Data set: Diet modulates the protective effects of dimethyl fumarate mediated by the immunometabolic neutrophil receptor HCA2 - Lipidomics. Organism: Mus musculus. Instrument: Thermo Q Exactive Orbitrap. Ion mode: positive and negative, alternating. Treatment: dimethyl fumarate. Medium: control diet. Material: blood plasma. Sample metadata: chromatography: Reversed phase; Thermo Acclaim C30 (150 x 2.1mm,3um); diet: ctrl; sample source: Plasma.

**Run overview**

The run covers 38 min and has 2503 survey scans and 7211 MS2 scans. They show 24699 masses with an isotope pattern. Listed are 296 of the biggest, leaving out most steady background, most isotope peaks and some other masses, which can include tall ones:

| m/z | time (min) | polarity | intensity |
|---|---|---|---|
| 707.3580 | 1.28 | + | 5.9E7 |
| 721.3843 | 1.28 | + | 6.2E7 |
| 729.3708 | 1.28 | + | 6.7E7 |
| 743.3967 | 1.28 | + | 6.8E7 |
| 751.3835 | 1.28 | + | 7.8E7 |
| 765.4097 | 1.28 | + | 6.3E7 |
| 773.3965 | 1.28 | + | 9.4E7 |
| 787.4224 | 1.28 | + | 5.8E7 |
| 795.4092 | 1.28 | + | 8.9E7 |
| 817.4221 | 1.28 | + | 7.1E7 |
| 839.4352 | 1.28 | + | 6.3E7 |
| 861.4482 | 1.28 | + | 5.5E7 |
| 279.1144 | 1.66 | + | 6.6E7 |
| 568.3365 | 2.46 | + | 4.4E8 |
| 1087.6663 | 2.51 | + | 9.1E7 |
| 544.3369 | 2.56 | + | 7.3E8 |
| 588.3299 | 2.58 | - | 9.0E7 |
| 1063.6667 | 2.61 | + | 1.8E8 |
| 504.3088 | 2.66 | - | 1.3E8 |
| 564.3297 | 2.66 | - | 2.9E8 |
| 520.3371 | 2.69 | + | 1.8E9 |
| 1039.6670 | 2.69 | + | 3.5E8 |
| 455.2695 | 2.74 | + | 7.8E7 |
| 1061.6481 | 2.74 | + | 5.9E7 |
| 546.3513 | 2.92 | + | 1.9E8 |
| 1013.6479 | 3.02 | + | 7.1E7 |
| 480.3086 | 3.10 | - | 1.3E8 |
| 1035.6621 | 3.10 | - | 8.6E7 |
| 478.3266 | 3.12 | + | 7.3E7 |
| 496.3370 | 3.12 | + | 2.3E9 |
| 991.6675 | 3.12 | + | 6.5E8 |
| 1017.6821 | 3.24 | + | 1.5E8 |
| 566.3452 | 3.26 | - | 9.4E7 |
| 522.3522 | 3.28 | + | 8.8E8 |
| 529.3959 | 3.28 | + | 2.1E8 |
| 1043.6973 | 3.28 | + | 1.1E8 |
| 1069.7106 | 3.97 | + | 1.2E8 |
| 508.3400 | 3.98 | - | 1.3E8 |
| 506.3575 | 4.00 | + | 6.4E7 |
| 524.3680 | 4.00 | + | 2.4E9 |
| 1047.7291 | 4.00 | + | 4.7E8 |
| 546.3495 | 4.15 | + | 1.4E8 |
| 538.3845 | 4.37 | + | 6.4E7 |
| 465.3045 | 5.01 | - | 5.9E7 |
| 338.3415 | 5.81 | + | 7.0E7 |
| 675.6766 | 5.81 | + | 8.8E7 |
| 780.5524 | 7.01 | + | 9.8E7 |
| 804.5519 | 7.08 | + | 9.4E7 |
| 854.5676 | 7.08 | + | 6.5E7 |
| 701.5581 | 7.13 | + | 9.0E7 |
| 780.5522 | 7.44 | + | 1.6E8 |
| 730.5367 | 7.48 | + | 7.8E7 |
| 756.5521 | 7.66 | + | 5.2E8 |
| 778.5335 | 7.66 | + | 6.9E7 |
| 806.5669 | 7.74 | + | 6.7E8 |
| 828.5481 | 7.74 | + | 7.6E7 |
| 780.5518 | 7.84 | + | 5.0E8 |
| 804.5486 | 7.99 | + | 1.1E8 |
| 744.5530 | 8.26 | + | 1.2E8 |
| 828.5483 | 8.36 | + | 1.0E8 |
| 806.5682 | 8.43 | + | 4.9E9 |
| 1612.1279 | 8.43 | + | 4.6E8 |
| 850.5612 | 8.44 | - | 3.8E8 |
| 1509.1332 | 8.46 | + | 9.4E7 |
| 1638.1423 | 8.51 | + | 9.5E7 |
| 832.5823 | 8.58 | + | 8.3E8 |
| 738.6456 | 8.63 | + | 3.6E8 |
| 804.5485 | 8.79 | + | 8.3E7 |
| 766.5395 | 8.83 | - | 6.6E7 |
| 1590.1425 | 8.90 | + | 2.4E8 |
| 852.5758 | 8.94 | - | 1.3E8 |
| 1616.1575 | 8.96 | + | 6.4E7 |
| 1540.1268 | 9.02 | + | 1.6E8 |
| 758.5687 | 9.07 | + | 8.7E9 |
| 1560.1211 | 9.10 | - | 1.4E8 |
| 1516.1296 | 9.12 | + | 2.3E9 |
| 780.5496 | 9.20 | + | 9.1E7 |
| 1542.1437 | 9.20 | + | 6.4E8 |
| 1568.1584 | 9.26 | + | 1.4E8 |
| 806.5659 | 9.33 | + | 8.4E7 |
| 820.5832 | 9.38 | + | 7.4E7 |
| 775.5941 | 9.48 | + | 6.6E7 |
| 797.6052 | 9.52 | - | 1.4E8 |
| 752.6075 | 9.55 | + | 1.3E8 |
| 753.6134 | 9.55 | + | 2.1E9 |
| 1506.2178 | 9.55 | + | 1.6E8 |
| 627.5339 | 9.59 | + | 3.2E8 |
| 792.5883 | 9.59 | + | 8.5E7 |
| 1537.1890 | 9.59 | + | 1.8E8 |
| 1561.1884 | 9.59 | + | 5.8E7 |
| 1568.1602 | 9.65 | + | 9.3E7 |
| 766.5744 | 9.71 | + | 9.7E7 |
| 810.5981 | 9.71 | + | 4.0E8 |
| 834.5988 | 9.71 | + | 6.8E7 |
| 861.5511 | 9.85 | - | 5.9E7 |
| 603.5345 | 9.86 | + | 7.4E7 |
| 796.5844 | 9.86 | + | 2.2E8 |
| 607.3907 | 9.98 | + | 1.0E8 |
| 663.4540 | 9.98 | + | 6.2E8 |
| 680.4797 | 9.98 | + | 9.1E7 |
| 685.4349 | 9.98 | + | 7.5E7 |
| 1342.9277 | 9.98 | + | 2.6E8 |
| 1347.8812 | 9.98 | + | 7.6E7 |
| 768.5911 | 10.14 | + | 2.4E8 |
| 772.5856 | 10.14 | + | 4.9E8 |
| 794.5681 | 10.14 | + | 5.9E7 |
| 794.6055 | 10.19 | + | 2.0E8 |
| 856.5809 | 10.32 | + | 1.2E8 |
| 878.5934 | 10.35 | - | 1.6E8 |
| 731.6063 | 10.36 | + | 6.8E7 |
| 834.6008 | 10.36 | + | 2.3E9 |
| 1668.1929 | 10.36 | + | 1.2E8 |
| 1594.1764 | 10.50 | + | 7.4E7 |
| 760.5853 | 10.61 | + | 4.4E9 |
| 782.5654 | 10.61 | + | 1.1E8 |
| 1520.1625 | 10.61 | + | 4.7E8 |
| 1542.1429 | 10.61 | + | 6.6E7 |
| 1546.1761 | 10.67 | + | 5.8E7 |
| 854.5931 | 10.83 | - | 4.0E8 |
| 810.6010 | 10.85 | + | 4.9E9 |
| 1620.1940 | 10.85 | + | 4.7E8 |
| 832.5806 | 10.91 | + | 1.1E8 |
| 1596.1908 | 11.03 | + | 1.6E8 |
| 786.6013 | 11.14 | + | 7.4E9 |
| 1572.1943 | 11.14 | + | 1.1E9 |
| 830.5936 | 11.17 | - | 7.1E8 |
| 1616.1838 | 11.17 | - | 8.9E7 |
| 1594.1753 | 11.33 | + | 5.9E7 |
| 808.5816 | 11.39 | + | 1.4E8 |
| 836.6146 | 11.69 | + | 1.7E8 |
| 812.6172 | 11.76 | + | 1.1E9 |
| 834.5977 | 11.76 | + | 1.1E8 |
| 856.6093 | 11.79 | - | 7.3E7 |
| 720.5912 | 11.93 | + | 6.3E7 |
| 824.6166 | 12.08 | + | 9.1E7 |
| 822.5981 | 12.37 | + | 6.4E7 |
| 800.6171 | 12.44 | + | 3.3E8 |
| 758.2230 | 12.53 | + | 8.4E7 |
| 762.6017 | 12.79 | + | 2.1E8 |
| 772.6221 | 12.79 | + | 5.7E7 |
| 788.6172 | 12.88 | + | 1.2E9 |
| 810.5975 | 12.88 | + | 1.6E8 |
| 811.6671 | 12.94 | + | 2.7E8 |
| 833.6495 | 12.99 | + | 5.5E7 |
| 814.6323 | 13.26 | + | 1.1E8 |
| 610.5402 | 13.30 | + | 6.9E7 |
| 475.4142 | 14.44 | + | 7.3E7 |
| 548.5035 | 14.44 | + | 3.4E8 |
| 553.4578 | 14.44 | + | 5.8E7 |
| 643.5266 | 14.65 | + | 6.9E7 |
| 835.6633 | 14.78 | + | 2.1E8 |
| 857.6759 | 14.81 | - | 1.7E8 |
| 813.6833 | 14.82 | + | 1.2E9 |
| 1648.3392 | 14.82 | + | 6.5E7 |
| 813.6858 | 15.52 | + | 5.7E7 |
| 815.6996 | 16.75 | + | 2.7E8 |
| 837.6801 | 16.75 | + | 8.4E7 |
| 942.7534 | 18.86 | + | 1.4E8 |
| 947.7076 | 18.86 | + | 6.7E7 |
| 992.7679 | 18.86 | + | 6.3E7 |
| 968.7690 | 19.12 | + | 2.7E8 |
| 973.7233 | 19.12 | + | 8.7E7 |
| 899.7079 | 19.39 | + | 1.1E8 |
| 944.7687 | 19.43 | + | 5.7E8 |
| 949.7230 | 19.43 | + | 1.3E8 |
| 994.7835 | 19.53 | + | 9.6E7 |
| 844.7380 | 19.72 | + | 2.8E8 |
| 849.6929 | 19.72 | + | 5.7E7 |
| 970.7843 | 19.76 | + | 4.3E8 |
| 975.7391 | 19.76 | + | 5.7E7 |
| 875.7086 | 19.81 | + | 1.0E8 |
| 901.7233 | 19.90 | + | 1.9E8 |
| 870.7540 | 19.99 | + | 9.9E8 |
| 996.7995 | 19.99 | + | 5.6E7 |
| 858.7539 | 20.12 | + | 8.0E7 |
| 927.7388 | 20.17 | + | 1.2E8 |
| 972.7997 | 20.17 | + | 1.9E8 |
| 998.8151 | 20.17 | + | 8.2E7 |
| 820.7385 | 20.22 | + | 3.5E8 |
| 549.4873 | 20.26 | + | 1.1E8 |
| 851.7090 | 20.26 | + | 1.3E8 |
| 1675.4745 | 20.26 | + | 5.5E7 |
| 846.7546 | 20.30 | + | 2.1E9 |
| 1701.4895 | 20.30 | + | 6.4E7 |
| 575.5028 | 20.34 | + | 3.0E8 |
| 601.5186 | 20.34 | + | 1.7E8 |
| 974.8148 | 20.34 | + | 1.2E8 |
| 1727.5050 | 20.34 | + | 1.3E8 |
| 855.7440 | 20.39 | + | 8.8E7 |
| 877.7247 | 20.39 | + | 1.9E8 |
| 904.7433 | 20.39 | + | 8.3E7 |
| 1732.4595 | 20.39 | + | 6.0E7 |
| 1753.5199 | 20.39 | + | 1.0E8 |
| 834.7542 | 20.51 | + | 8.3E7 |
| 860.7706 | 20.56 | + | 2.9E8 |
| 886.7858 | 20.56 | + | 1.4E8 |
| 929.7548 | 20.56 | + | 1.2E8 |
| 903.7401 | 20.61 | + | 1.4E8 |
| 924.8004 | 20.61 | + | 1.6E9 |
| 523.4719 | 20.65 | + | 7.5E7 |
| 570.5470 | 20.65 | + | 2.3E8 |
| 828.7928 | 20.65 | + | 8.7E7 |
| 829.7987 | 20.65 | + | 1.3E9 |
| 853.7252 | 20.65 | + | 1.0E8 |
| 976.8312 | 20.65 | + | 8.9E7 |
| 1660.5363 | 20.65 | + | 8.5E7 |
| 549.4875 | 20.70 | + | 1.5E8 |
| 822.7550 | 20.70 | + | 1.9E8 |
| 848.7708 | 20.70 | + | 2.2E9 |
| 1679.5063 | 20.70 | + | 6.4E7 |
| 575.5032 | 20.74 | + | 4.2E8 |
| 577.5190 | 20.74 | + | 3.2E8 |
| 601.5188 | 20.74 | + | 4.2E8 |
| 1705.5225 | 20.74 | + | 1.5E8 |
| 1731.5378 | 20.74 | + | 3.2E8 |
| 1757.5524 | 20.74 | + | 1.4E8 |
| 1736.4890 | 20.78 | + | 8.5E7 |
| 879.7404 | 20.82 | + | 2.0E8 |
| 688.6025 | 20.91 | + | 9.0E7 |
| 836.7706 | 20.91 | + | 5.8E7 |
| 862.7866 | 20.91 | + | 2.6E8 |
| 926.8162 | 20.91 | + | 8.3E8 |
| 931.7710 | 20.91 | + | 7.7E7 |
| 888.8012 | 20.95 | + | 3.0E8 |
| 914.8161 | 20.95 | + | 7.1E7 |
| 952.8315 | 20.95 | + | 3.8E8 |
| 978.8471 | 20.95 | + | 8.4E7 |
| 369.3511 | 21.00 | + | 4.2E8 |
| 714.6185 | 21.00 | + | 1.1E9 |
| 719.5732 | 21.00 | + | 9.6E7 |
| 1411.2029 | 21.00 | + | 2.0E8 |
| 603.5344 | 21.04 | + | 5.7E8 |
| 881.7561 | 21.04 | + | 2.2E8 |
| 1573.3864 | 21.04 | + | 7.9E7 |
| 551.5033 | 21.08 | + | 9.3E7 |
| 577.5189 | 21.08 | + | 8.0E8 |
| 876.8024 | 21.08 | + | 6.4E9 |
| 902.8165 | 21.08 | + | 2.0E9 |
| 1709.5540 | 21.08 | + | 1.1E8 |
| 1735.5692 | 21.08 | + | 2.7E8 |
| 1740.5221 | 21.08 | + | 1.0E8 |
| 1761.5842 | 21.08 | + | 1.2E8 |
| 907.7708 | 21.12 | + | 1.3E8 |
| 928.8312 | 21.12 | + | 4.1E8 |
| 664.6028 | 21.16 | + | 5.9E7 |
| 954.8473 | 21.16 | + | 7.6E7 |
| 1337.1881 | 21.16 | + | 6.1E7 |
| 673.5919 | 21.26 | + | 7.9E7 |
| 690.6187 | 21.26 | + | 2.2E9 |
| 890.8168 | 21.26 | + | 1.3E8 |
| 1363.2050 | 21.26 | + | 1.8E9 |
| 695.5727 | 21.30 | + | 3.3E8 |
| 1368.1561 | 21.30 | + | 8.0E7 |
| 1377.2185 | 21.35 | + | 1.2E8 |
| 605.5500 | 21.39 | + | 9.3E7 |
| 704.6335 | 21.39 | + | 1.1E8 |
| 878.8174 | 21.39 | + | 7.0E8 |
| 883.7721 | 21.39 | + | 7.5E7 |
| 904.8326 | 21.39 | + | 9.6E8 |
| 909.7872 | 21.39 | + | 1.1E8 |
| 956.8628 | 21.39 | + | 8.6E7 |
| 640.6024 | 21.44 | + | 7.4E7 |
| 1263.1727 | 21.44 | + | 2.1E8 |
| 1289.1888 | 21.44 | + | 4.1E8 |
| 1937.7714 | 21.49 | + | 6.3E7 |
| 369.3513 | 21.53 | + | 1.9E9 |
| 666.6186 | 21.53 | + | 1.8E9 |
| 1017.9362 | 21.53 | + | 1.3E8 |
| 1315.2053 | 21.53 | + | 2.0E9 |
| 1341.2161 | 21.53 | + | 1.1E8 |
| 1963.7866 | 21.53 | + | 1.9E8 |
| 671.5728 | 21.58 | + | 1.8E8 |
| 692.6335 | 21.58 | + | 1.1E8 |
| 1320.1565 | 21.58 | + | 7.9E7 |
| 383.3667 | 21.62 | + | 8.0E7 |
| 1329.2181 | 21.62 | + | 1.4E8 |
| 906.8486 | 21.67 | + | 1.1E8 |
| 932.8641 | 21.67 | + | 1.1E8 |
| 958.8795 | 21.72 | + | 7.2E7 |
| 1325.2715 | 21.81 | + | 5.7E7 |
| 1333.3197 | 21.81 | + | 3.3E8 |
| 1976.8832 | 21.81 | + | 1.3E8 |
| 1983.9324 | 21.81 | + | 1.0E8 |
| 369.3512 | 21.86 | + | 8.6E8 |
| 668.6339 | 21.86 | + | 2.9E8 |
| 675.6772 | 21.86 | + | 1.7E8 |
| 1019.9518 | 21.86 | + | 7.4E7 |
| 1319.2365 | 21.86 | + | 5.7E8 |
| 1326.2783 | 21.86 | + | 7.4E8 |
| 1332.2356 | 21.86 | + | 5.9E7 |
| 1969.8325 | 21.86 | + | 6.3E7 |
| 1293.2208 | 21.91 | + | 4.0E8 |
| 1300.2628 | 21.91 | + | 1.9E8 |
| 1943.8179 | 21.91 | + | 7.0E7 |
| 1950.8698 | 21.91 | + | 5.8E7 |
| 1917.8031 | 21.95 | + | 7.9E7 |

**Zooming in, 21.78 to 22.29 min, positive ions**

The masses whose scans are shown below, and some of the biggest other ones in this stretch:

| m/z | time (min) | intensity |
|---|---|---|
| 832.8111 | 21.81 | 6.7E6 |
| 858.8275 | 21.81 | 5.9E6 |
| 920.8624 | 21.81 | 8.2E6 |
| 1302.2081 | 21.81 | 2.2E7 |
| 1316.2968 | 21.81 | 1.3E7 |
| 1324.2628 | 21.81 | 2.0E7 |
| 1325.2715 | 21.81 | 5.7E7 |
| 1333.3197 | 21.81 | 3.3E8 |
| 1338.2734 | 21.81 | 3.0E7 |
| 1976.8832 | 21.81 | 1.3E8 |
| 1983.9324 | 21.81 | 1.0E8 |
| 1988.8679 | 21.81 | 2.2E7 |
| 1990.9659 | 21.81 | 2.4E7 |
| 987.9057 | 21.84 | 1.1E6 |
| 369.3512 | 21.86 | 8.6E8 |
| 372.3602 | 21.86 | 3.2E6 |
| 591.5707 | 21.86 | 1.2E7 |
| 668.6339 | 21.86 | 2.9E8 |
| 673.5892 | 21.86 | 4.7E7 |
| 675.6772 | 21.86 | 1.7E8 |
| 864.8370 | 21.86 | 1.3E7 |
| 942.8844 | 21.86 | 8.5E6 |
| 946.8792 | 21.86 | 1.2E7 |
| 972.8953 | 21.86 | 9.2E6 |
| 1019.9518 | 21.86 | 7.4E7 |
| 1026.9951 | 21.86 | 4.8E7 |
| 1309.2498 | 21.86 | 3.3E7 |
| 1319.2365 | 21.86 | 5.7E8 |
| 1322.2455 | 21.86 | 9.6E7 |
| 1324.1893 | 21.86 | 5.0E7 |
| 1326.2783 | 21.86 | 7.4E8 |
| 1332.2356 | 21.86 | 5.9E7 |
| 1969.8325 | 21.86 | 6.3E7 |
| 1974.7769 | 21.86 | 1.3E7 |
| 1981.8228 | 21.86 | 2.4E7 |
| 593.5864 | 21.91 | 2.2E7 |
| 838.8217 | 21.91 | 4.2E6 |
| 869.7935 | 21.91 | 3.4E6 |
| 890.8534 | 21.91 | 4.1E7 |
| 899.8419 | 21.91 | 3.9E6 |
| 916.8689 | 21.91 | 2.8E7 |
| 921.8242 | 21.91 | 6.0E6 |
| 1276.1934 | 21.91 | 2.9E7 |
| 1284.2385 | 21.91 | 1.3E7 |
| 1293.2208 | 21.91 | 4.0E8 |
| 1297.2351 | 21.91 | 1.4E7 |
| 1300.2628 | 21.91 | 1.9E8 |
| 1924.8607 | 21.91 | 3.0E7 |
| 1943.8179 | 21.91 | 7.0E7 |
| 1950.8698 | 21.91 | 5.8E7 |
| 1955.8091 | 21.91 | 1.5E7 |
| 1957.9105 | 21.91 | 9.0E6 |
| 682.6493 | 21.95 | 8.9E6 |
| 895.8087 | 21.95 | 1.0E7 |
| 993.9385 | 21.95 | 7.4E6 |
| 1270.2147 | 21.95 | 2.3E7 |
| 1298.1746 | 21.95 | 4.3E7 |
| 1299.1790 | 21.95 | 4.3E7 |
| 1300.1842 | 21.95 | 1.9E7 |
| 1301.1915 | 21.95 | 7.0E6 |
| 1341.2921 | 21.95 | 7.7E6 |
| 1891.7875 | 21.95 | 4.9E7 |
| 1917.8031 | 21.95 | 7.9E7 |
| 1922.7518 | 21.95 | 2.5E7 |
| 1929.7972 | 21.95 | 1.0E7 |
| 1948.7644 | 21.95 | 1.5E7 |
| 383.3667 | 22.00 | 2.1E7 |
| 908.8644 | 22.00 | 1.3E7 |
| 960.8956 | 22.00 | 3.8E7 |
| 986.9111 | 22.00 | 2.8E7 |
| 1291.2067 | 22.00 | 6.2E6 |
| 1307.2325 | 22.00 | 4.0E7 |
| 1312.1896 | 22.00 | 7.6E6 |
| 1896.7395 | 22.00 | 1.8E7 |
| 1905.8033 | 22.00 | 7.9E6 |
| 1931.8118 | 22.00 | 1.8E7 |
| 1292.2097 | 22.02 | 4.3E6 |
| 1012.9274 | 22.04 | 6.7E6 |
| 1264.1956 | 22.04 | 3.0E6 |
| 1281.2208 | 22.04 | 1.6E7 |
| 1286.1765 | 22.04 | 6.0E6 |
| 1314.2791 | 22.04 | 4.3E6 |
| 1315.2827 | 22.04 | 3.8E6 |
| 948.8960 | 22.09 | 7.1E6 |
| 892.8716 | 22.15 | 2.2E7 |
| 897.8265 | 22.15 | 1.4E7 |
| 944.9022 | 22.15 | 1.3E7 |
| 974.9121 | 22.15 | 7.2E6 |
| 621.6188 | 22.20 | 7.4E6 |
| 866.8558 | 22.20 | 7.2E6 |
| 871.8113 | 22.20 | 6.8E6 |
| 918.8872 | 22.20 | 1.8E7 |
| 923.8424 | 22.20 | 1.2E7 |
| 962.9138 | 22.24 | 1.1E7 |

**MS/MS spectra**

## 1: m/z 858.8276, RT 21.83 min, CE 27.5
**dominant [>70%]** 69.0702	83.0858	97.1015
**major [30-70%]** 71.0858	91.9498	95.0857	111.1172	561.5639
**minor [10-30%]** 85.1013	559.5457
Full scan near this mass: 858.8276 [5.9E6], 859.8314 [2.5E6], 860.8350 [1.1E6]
Best ion formula, uncertain: C56H108NO4+. Another ion of the same compound would help confirm this. Confidence 0.74.
Peak formulas, by exact mass:
561.5639: C38H73O2+
559.5457: C38H71O2+
111.1172: C8H15+
97.1015: C7H13+
95.0857: C7H11+
85.1013: C6H13+
83.0858: C6H11+
71.0858: C5H11+
69.0702: C5H9+

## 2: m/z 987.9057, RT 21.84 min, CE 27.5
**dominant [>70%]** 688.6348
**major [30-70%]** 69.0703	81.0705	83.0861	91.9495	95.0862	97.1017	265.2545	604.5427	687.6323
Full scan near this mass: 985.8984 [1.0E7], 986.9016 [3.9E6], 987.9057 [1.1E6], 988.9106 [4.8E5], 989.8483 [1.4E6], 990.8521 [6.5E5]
The ion is C62H119N2O6+. Another ion of the same compound would help confirm this. Confidence 0.96.
Peak formulas, by exact mass:
687.6323: C45H83O4+
265.2545: C18H33O+
97.1017: C7H13+
95.0862: C7H11+
83.0861: C6H11+
81.0705: C6H9+
69.0703: C5H9+

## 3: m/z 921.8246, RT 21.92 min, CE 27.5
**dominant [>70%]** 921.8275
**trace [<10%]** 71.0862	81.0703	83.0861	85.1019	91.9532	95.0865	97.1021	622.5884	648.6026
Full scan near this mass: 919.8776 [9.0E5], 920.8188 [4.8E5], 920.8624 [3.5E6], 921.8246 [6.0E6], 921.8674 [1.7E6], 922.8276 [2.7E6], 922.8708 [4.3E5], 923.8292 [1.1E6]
Best ion formula, uncertain: C59H110NaO5+.
Peak formulas, by exact mass:
921.8275: C59H110NaO5+ (precursor)
97.1021: C7H13+
95.0865: C7H11+
85.1019: C6H13+
83.0861: C6H11+
81.0703: C6H9+
71.0862: C5H11+

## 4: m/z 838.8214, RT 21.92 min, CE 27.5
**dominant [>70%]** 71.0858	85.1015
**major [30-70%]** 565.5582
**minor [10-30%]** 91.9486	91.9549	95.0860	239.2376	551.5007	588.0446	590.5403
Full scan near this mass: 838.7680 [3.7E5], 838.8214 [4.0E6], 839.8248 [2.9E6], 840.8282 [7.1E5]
Best ion formula, uncertain: C53H108NO5+. Confidence 0.52.
Peak formulas, by exact mass:
565.5582: C37H73O3+
239.2376: C16H31O+
95.0860: C7H11+
85.1015: C6H13+
71.0858: C5H11+

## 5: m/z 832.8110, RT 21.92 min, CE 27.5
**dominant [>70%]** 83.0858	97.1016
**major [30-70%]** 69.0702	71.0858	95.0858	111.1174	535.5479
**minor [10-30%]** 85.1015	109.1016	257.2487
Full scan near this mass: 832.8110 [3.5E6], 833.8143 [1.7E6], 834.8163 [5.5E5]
Best ion formula, uncertain: C54H106NO4+. Confidence 0.69.
Peak formulas, by exact mass:
535.5479: C36H71O2+
257.2487: C16H33O2+
111.1174: C8H15+
109.1016: C8H13+
97.1016: C7H13+
95.0858: C7H11+
85.1015: C6H13+
83.0858: C6H11+
71.0858: C5H11+
69.0702: C5H9+

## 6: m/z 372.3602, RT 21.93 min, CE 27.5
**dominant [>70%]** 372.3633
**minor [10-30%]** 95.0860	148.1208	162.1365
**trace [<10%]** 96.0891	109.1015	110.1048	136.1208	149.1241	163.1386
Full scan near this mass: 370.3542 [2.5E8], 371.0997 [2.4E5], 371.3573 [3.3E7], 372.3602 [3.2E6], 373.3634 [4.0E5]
By mass alone: 109.1015 C8H13+, 95.0860 C7H11+.

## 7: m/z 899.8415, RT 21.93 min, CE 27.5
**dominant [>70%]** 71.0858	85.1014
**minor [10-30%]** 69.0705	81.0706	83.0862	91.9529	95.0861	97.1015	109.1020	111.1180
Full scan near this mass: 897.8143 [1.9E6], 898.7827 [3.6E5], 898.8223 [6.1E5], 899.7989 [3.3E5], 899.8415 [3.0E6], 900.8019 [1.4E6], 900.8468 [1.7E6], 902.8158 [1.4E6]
Comes out with scan 3, and the two masses fit one molecule, C59H110O5, as [M+Na]+ there and [M+H]+ here. The ion is then C59H111O5+.
Peak formulas, by exact mass:
111.1180: C8H15+
109.1020: C8H13+
97.1015: C7H13+
95.0861: C7H11+
85.1014: C6H13+
83.0862: C6H11+
81.0706: C6H9+
71.0858: C5H11+
69.0705: C5H9+

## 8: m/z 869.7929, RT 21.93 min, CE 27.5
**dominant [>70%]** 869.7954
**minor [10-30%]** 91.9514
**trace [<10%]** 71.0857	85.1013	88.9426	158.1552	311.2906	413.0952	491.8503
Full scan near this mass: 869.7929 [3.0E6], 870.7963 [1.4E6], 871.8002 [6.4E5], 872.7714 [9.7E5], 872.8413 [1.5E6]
Best ion formula, uncertain: C55H106NaO5+. Another ion of the same compound would help confirm this.

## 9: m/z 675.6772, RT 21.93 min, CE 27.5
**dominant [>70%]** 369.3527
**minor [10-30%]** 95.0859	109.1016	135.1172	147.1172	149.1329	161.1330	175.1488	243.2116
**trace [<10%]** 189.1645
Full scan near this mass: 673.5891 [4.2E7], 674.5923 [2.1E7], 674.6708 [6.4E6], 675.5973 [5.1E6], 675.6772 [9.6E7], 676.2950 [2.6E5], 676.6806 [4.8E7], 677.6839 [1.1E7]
Ranked ion formulas (unconfirmed): C49H87+, score 0.51; C44H87N2O2+, score 0.46. The first would be C49H86 as [M+H]+. If C49H87+: fragment formulas: 369.3527 C27H45+, 243.2116 C18H27+, 189.1645 C14H21+, 175.1488 C13H19+, 161.1330 C12H17+, 149.1329 C11H17+, 147.1172 C11H15+, 135.1172 C10H15+, 109.1016 C8H13+, 95.0859 C7H11+.

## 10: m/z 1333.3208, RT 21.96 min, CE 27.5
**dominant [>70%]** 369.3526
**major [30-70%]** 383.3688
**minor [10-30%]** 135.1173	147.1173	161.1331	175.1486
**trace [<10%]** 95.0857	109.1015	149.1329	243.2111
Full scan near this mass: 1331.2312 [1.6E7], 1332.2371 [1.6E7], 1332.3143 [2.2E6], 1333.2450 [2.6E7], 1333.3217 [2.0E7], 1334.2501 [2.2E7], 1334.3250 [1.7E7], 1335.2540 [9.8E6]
By mass alone: 161.1331 C12H17+, 149.1329 C11H17+, 147.1173 C11H15+, 135.1173 C10H15+, 109.1015 C8H13+, 95.0857 C7H11+. The spectrum may be mixed.

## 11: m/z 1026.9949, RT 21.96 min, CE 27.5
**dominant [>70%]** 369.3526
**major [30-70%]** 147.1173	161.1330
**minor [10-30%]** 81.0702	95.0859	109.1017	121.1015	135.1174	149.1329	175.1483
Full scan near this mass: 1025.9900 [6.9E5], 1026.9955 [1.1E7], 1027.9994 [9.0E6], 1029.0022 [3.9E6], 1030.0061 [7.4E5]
By mass alone: 161.1330 C12H17+, 149.1329 C11H17+, 147.1173 C11H15+, 135.1174 C10H15+, 121.1015 C9H13+, 109.1017 C8H13+, 95.0859 C7H11+, 81.0702 C6H9+.

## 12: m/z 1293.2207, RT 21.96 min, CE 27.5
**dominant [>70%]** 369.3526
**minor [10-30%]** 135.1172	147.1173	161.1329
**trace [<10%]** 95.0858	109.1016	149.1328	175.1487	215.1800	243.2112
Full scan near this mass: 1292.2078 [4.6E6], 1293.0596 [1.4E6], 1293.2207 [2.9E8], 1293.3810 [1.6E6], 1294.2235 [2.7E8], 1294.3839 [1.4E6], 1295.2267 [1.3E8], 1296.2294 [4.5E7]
By mass alone: 161.1329 C12H17+, 149.1328 C11H17+, 147.1173 C11H15+, 135.1172 C10H15+, 109.1016 C8H13+, 95.0858 C7H11+.

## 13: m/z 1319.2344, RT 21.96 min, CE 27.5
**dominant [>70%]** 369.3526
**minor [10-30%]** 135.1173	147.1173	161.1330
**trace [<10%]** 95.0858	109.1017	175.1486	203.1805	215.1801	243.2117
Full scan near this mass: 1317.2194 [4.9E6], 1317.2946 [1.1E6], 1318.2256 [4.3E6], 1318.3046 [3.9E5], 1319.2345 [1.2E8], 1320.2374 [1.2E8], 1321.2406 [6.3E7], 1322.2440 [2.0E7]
Probably CE 18:1, C45H78O2, as [2M+NH4]+. Another ion of the same compound would help confirm this. Confidence 0.72.
Peak formulas, by exact mass:
369.3526: C27H45+
243.2117: C18H27+
215.1801: C16H23+
203.1805: C15H23+
175.1486: C13H19+
161.1330: C12H17+
147.1173: C11H15+
135.1173: C10H15+
109.1017: C8H13+
95.0858: C7H11+

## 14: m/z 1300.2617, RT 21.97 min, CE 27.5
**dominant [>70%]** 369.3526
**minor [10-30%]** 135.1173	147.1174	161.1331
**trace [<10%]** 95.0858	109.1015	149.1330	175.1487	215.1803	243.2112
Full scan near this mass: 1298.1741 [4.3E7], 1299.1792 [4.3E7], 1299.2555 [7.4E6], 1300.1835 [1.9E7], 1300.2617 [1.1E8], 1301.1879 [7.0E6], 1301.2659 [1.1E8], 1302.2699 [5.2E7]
By mass alone: 161.1331 C12H17+, 149.1330 C11H17+, 147.1174 C11H15+, 135.1173 C10H15+, 109.1015 C8H13+, 95.0858 C7H11+.

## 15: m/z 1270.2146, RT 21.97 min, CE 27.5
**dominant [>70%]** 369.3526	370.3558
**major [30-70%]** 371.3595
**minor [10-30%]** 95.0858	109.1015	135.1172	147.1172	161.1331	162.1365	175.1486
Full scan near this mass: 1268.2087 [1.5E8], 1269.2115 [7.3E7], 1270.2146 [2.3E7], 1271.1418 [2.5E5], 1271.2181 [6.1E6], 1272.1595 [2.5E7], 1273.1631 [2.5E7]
By mass alone: 161.1331 C12H17+, 147.1172 C11H15+, 135.1172 C10H15+, 109.1015 C8H13+, 95.0858 C7H11+.

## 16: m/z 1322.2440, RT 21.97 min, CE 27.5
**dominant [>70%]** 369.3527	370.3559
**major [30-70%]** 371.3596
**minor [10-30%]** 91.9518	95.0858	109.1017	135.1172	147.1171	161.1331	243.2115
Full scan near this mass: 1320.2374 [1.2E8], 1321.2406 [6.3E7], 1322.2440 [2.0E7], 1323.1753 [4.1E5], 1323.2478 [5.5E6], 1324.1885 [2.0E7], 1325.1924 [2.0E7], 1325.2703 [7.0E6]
By mass alone: 161.1331 C12H17+, 147.1171 C11H15+, 135.1172 C10H15+, 109.1017 C8H13+, 95.0858 C7H11+.

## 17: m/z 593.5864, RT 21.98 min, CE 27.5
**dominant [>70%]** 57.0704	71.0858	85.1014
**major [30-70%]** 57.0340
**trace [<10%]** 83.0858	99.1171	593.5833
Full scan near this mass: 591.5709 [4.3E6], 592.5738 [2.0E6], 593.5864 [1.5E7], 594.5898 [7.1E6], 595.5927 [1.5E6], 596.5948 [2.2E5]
Ranked ion formulas (unconfirmed): C39H77O3+, score 0.76. The first would be C39H76O3 as [M+H]+. If C39H77O3+: fragment formulas: 99.1171 C7H15+, 85.1014 C6H13+, 83.0858 C6H11+, 71.0858 C5H11+, 57.0704 C4H9+, 57.0340 C3H5O+.

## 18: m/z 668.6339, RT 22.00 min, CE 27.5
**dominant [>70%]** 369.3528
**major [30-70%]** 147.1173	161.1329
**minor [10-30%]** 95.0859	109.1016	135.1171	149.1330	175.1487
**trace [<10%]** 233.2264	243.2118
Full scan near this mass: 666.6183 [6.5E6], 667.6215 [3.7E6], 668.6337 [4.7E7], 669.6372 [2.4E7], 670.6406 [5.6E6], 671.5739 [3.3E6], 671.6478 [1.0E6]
Appears at about the same time as scan 13, and the two masses fit one molecule, C45H78O2, as [2M+NH4]+ there and [M+NH4]+ here. [M+NH4]+ of CE 18:1, C45H78O2 (rule-based lipid annotation).
Peak formulas, by exact mass:
369.3528: C27H45+
243.2118: C18H27+
233.2264: C17H29+
175.1487: C13H19+
161.1329: C12H17+
149.1330: C11H17+
147.1173: C11H15+
135.1171: C10H15+
109.1016: C8H13+
95.0859: C7H11+

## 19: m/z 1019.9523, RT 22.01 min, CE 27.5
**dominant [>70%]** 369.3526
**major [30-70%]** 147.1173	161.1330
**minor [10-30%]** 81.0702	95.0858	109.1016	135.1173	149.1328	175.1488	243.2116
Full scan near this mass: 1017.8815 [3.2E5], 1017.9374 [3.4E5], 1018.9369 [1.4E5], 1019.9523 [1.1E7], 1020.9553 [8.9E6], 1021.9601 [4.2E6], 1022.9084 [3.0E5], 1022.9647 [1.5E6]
By mass alone: 161.1330 C12H17+, 149.1328 C11H17+, 147.1173 C11H15+, 135.1173 C10H15+, 109.1016 C8H13+, 95.0858 C7H11+, 81.0702 C6H9+.

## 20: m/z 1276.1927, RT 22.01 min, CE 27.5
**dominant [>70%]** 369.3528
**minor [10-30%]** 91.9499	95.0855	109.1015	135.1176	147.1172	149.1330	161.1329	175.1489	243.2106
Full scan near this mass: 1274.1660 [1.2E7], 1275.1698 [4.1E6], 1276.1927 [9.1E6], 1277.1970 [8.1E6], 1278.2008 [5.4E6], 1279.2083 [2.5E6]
By mass alone: 161.1329 C12H17+, 149.1330 C11H17+, 147.1172 C11H15+, 135.1176 C10H15+, 109.1015 C8H13+, 95.0855 C7H11+.

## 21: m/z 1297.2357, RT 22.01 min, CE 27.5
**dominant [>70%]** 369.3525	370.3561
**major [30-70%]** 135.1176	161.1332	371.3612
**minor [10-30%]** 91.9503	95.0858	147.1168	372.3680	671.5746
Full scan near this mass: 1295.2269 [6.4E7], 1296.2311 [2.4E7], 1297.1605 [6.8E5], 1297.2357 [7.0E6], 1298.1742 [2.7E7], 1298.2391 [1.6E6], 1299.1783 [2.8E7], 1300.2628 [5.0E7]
By mass alone: 161.1332 C12H17+, 147.1168 C11H15+, 135.1176 C10H15+, 95.0858 C7H11+.

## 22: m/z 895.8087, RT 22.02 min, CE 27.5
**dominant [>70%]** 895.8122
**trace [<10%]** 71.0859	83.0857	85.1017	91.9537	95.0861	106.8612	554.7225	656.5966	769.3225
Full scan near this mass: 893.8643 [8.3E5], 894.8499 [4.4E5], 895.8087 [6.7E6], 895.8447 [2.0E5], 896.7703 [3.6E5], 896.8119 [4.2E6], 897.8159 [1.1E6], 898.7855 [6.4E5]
Best ion formula, uncertain: C57H108NaO5+.
Peak formulas, by exact mass:
895.8122: C57H108NaO5+ (precursor)
95.0861: C7H11+
85.1017: C6H13+
83.0857: C6H11+
71.0859: C5H11+

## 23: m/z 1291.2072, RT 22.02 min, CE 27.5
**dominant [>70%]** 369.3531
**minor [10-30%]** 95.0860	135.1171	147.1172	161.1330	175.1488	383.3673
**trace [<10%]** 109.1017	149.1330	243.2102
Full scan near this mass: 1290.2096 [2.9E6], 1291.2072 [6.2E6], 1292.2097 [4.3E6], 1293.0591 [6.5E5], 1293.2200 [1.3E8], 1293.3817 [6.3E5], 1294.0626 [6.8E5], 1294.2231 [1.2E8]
By mass alone: 161.1330 C12H17+, 149.1330 C11H17+, 147.1172 C11H15+, 135.1171 C10H15+, 109.1017 C8H13+, 95.0860 C7H11+.

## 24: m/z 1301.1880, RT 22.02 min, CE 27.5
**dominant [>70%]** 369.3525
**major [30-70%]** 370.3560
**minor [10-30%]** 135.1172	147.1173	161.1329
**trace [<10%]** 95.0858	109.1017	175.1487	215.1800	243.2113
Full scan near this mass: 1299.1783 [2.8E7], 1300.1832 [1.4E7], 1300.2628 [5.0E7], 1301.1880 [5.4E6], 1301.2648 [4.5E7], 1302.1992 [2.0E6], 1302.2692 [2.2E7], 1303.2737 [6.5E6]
By mass alone: 161.1329 C12H17+, 147.1173 C11H15+, 135.1172 C10H15+, 109.1017 C8H13+, 95.0858 C7H11+. The spectrum may be mixed.

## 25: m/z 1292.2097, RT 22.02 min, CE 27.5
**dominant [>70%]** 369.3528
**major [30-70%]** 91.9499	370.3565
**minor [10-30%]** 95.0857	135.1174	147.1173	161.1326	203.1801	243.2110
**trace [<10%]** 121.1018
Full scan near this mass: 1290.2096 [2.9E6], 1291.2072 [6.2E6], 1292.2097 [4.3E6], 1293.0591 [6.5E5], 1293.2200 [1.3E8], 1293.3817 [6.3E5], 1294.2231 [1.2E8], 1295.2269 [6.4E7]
By mass alone: 161.1326 C12H17+, 147.1173 C11H15+, 135.1174 C10H15+, 121.1018 C9H13+, 95.0857 C7H11+.

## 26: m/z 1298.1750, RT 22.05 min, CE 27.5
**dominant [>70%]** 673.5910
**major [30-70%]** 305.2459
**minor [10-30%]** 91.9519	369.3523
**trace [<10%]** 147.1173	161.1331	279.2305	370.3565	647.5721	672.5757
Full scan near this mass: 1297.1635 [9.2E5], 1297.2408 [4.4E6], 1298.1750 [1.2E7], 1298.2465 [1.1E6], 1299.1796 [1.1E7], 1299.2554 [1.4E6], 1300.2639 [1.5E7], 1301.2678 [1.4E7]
Best ion formula, uncertain: C90H153O4+. Another ion of the same compound would help confirm this. Much of the strong signal is not assigned to this ion.

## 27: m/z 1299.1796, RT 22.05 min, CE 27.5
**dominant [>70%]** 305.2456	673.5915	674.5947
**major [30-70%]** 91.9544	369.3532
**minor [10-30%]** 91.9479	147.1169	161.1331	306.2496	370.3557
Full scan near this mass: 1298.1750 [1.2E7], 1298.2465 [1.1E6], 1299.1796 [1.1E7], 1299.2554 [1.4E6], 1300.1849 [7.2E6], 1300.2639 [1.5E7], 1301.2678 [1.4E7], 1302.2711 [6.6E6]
By mass alone: 161.1331 C12H17+, 147.1169 C11H15+.

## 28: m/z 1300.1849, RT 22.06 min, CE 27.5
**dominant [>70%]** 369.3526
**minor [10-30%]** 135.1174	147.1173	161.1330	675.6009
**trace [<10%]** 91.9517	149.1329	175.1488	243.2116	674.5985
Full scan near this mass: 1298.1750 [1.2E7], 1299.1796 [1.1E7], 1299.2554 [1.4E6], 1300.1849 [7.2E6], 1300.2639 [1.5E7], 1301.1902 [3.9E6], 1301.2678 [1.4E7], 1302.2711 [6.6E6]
[2M+Na]+ of C44H78O2; probably CCCCCCCCCCCCCCCCC(=O)OC1CCC2(C)C(=CCC3C2CCC2(C)C(C(C)CCCC(C)C)CCC32)C1 or a near isomer. Confidence 0.78. Class: Steroids and steroid derivatives. Another ion of the same compound would help confirm this. The spectrum may be mixed.
Peak formulas, by exact mass:
243.2116: C18H27+
175.1488: C13H19+
161.1330: C12H17+
149.1329: C11H17+
147.1173: C11H15+
135.1174: C10H15+

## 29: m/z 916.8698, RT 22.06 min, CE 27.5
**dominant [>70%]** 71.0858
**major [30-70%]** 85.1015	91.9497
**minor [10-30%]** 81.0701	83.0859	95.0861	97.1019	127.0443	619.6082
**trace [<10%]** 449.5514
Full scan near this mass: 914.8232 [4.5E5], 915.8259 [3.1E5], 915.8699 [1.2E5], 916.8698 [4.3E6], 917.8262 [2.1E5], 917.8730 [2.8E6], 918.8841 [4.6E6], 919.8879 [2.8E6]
Comes out with scan 3, and the two masses fit one molecule, C59H110O5, as [M+Na]+ there and [M+NH4]+ here. So this ion is probably C59H114NO5+.
Peak formulas, by exact mass:
619.6082: C41H79O3+
97.1019: C7H13+
95.0861: C7H11+
85.1015: C6H13+
83.0859: C6H11+
81.0701: C6H9+
71.0858: C5H11+

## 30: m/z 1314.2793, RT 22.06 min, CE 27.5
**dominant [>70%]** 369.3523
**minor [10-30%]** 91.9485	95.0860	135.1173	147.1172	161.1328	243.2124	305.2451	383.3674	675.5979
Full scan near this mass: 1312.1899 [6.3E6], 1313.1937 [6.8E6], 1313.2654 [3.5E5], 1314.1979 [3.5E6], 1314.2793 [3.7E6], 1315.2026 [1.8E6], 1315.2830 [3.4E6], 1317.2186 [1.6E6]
By mass alone: 161.1328 C12H17+, 147.1172 C11H15+, 135.1173 C10H15+, 95.0860 C7H11+.

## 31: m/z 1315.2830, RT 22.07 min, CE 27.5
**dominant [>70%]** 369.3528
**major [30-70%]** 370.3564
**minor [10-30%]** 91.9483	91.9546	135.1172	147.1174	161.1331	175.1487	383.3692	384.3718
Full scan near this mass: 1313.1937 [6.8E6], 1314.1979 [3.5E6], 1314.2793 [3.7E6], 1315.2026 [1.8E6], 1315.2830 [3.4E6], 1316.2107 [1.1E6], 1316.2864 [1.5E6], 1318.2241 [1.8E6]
By mass alone: 161.1331 C12H17+, 147.1174 C11H15+, 135.1172 C10H15+.

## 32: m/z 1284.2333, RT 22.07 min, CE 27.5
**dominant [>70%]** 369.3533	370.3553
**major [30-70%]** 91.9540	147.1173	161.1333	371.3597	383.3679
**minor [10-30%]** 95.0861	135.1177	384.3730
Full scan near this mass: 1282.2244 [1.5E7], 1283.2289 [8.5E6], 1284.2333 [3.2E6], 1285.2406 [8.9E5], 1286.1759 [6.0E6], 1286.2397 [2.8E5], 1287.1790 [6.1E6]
By mass alone: 161.1333 C12H17+, 147.1173 C11H15+, 135.1177 C10H15+, 95.0861 C7H11+.

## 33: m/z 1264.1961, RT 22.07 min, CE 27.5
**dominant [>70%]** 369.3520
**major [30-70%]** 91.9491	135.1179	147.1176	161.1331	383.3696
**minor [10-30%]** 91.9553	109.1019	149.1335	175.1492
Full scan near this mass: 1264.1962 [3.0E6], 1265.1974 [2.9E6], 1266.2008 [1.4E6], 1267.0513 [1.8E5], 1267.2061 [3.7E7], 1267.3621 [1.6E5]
By mass alone: 161.1331 C12H17+, 149.1335 C11H17+, 147.1176 C11H15+, 135.1179 C10H15+, 109.1019 C8H13+.

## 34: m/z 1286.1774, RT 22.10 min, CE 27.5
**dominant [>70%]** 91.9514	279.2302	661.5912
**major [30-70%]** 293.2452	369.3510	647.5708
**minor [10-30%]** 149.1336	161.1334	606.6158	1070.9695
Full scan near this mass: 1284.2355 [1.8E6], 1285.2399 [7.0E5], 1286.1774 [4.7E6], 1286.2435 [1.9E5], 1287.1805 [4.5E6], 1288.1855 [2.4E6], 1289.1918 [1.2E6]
By mass alone: 161.1334 C12H17+, 149.1336 C11H17+.

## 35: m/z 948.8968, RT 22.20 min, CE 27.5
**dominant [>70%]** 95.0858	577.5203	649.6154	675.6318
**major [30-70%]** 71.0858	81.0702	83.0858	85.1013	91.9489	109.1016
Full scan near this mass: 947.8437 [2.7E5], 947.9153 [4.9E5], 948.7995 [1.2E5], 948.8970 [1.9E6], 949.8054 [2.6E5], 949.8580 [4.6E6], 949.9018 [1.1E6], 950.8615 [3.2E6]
The ion is C60H118NO6+. Confidence 0.97. Class: Glycerolipids.
Peak formulas, by exact mass:
675.6318: C44H83O4+
649.6154: C42H81O4+
577.5203: C37H69O4+
109.1016: C8H13+
95.0858: C7H11+
85.1013: C6H13+
83.0858: C6H11+
81.0702: C6H9+
71.0858: C5H11+

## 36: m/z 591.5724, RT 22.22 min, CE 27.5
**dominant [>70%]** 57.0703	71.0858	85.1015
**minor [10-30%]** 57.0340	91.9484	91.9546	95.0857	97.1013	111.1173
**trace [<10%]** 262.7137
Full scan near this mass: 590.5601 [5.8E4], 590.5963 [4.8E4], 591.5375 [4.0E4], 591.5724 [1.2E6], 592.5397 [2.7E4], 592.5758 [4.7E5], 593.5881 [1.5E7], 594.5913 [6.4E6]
Ranked ion formulas (unconfirmed): C39H75O3+, score 0.64. If C39H75O3+: fragment formulas: 111.1173 C8H15+, 97.1013 C7H13+, 95.0857 C7H11+, 85.1015 C6H13+, 71.0858 C5H11+, 57.0703 C4H9+, 57.0340 C3H5O+.

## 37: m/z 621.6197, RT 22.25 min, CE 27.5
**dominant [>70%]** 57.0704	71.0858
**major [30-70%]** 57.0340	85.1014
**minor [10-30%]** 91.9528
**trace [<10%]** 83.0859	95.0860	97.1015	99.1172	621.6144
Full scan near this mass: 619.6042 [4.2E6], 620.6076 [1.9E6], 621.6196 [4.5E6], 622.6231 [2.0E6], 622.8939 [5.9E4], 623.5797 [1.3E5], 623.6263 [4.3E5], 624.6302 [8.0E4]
Ranked ion formulas (unconfirmed): C41H81O3+, score 0.68. The first would be C41H80O3 as [M+H]+. If C41H81O3+: fragments: 99.1172 C7H15+, 97.1015 C7H13+, 95.0860 C7H11+, 85.1014 C6H13+, 83.0859 C6H11+, 71.0858 C5H11+, 57.0704 C4H9+, 57.0340 C3H5O+.

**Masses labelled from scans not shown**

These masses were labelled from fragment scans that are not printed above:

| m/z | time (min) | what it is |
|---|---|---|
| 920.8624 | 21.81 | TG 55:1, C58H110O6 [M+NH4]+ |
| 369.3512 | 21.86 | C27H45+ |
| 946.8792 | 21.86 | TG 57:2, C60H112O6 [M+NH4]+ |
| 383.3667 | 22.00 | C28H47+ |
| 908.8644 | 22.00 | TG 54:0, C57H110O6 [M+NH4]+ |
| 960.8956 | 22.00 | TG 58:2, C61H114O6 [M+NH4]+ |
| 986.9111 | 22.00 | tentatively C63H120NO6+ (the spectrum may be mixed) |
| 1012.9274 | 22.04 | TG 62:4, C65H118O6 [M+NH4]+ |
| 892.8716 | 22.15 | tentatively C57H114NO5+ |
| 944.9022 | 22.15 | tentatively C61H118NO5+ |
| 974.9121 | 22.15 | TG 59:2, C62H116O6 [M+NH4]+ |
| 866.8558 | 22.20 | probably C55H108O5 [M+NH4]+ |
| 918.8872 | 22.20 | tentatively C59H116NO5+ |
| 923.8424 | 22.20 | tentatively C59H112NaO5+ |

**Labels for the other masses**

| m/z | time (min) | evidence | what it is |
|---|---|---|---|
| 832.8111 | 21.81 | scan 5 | tentatively C54H106NO4+ |
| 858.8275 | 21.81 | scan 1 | tentatively C56H108NO4+ |
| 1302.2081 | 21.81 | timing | probably [2M+H]+ of the molecule that gives 668.6339 (CE 18:1) |
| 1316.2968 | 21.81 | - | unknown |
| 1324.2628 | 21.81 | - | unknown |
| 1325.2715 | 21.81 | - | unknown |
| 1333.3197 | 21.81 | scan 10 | unknown |
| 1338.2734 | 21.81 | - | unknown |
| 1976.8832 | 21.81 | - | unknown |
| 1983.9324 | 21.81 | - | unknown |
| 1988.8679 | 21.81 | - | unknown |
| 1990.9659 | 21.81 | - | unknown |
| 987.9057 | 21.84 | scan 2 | probably C62H119N2O6+ |
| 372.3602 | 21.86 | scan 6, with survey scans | probably an isotope peak of 369.3512 |
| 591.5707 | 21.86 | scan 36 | unknown |
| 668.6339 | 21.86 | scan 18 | CE 18:1, C45H78O2 [M+NH4]+ |
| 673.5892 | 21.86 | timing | probably [M+Na]+ of the molecule that gives 668.6339 (CE 18:1) |
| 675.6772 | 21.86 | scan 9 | unknown |
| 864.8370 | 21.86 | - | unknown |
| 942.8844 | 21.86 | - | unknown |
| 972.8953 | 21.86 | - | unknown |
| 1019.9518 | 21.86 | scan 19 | unknown |
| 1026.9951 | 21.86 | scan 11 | unknown |
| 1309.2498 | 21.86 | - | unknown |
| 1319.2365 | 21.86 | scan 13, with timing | probably [2M+NH4]+ of the molecule that gives 668.6339 (CE 18:1) |
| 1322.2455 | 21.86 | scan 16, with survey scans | probably an isotope peak of 1319.2365 |
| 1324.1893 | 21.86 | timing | probably [2M+Na]+ of the molecule that gives 668.6339 (CE 18:1) |
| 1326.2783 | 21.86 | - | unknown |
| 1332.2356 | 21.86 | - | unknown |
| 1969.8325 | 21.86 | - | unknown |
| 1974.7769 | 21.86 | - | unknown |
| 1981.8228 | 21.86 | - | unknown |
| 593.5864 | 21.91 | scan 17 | unknown |
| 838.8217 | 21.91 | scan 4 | tentatively C53H108NO5+ |
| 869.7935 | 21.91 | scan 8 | tentatively C55H106NaO5+ |
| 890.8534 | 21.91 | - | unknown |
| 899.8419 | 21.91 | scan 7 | tentatively C59H111O5+, which with 921.8242 and 916.8689 fits [M+H]+ of C59H110O5 |
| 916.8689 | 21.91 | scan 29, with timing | probably [M+NH4]+ of the molecule that gives 899.8419 (tentatively C59H110O5) |
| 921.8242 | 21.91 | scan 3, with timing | probably [M+Na]+ of the molecule that gives 899.8419 (tentatively C59H110O5) |
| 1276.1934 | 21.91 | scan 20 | unknown |
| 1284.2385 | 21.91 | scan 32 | unknown |
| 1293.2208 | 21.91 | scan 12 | unknown |
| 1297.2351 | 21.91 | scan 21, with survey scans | probably an isotope peak of 1293.2208 |
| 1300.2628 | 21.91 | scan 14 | unknown |
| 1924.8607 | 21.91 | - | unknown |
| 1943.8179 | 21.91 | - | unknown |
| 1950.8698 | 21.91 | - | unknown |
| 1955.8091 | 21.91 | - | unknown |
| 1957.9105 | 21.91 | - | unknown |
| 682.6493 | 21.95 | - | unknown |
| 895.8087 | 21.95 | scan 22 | tentatively C57H108NaO5+ |
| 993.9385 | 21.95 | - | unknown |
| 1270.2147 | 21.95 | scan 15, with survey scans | probably an isotope peak of 1267.2054 |
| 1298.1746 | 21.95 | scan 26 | tentatively C90H153O4+ (the spectrum may be mixed) |
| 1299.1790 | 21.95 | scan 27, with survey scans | probably an isotope peak of 1298.1746 |
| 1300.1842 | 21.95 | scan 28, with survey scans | probably an isotope peak of 1298.1746, and not the ion that its scan alone suggests |
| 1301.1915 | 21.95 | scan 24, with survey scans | probably an isotope peak of 1298.1746 |
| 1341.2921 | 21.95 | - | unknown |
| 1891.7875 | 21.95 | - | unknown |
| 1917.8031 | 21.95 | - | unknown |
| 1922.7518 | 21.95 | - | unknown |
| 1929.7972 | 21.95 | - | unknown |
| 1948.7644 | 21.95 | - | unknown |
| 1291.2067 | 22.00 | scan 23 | unknown |
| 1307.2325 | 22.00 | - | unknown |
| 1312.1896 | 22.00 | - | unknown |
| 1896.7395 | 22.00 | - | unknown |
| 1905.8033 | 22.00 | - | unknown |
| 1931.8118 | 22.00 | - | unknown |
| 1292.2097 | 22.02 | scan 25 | unknown |
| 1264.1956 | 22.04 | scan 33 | unknown |
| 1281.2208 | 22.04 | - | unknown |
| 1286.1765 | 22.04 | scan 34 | unknown |
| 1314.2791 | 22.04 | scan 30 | unknown |
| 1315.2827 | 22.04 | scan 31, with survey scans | probably an isotope peak of 1314.2791 |
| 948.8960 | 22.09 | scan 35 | C60H118NO6+ |
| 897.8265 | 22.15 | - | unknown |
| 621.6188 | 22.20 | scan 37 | unknown |
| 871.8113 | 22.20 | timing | probably [M+Na]+ of the molecule that gives 866.8558 (C55H108O5) |
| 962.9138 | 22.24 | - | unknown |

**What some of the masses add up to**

- At 21.86 min, 5 masses probably come from one molecule, CE 18:1 (C45H78O2): 668.6339 [M+NH4]+, 673.5892 [M+Na]+, 1302.2081 [2M+H]+, 1324.1893 [2M+Na]+ and 1319.2365 [2M+NH4]+.
- At 21.91 min, 3 masses probably come from one molecule, C59H110O5: 899.8419 [M+H]+, 921.8242 [M+Na]+ and 916.8689 [M+NH4]+.
- At 22.20 min, 2 masses probably come from one molecule, C55H108O5: 866.8558 [M+NH4]+ and 871.8113 [M+Na]+.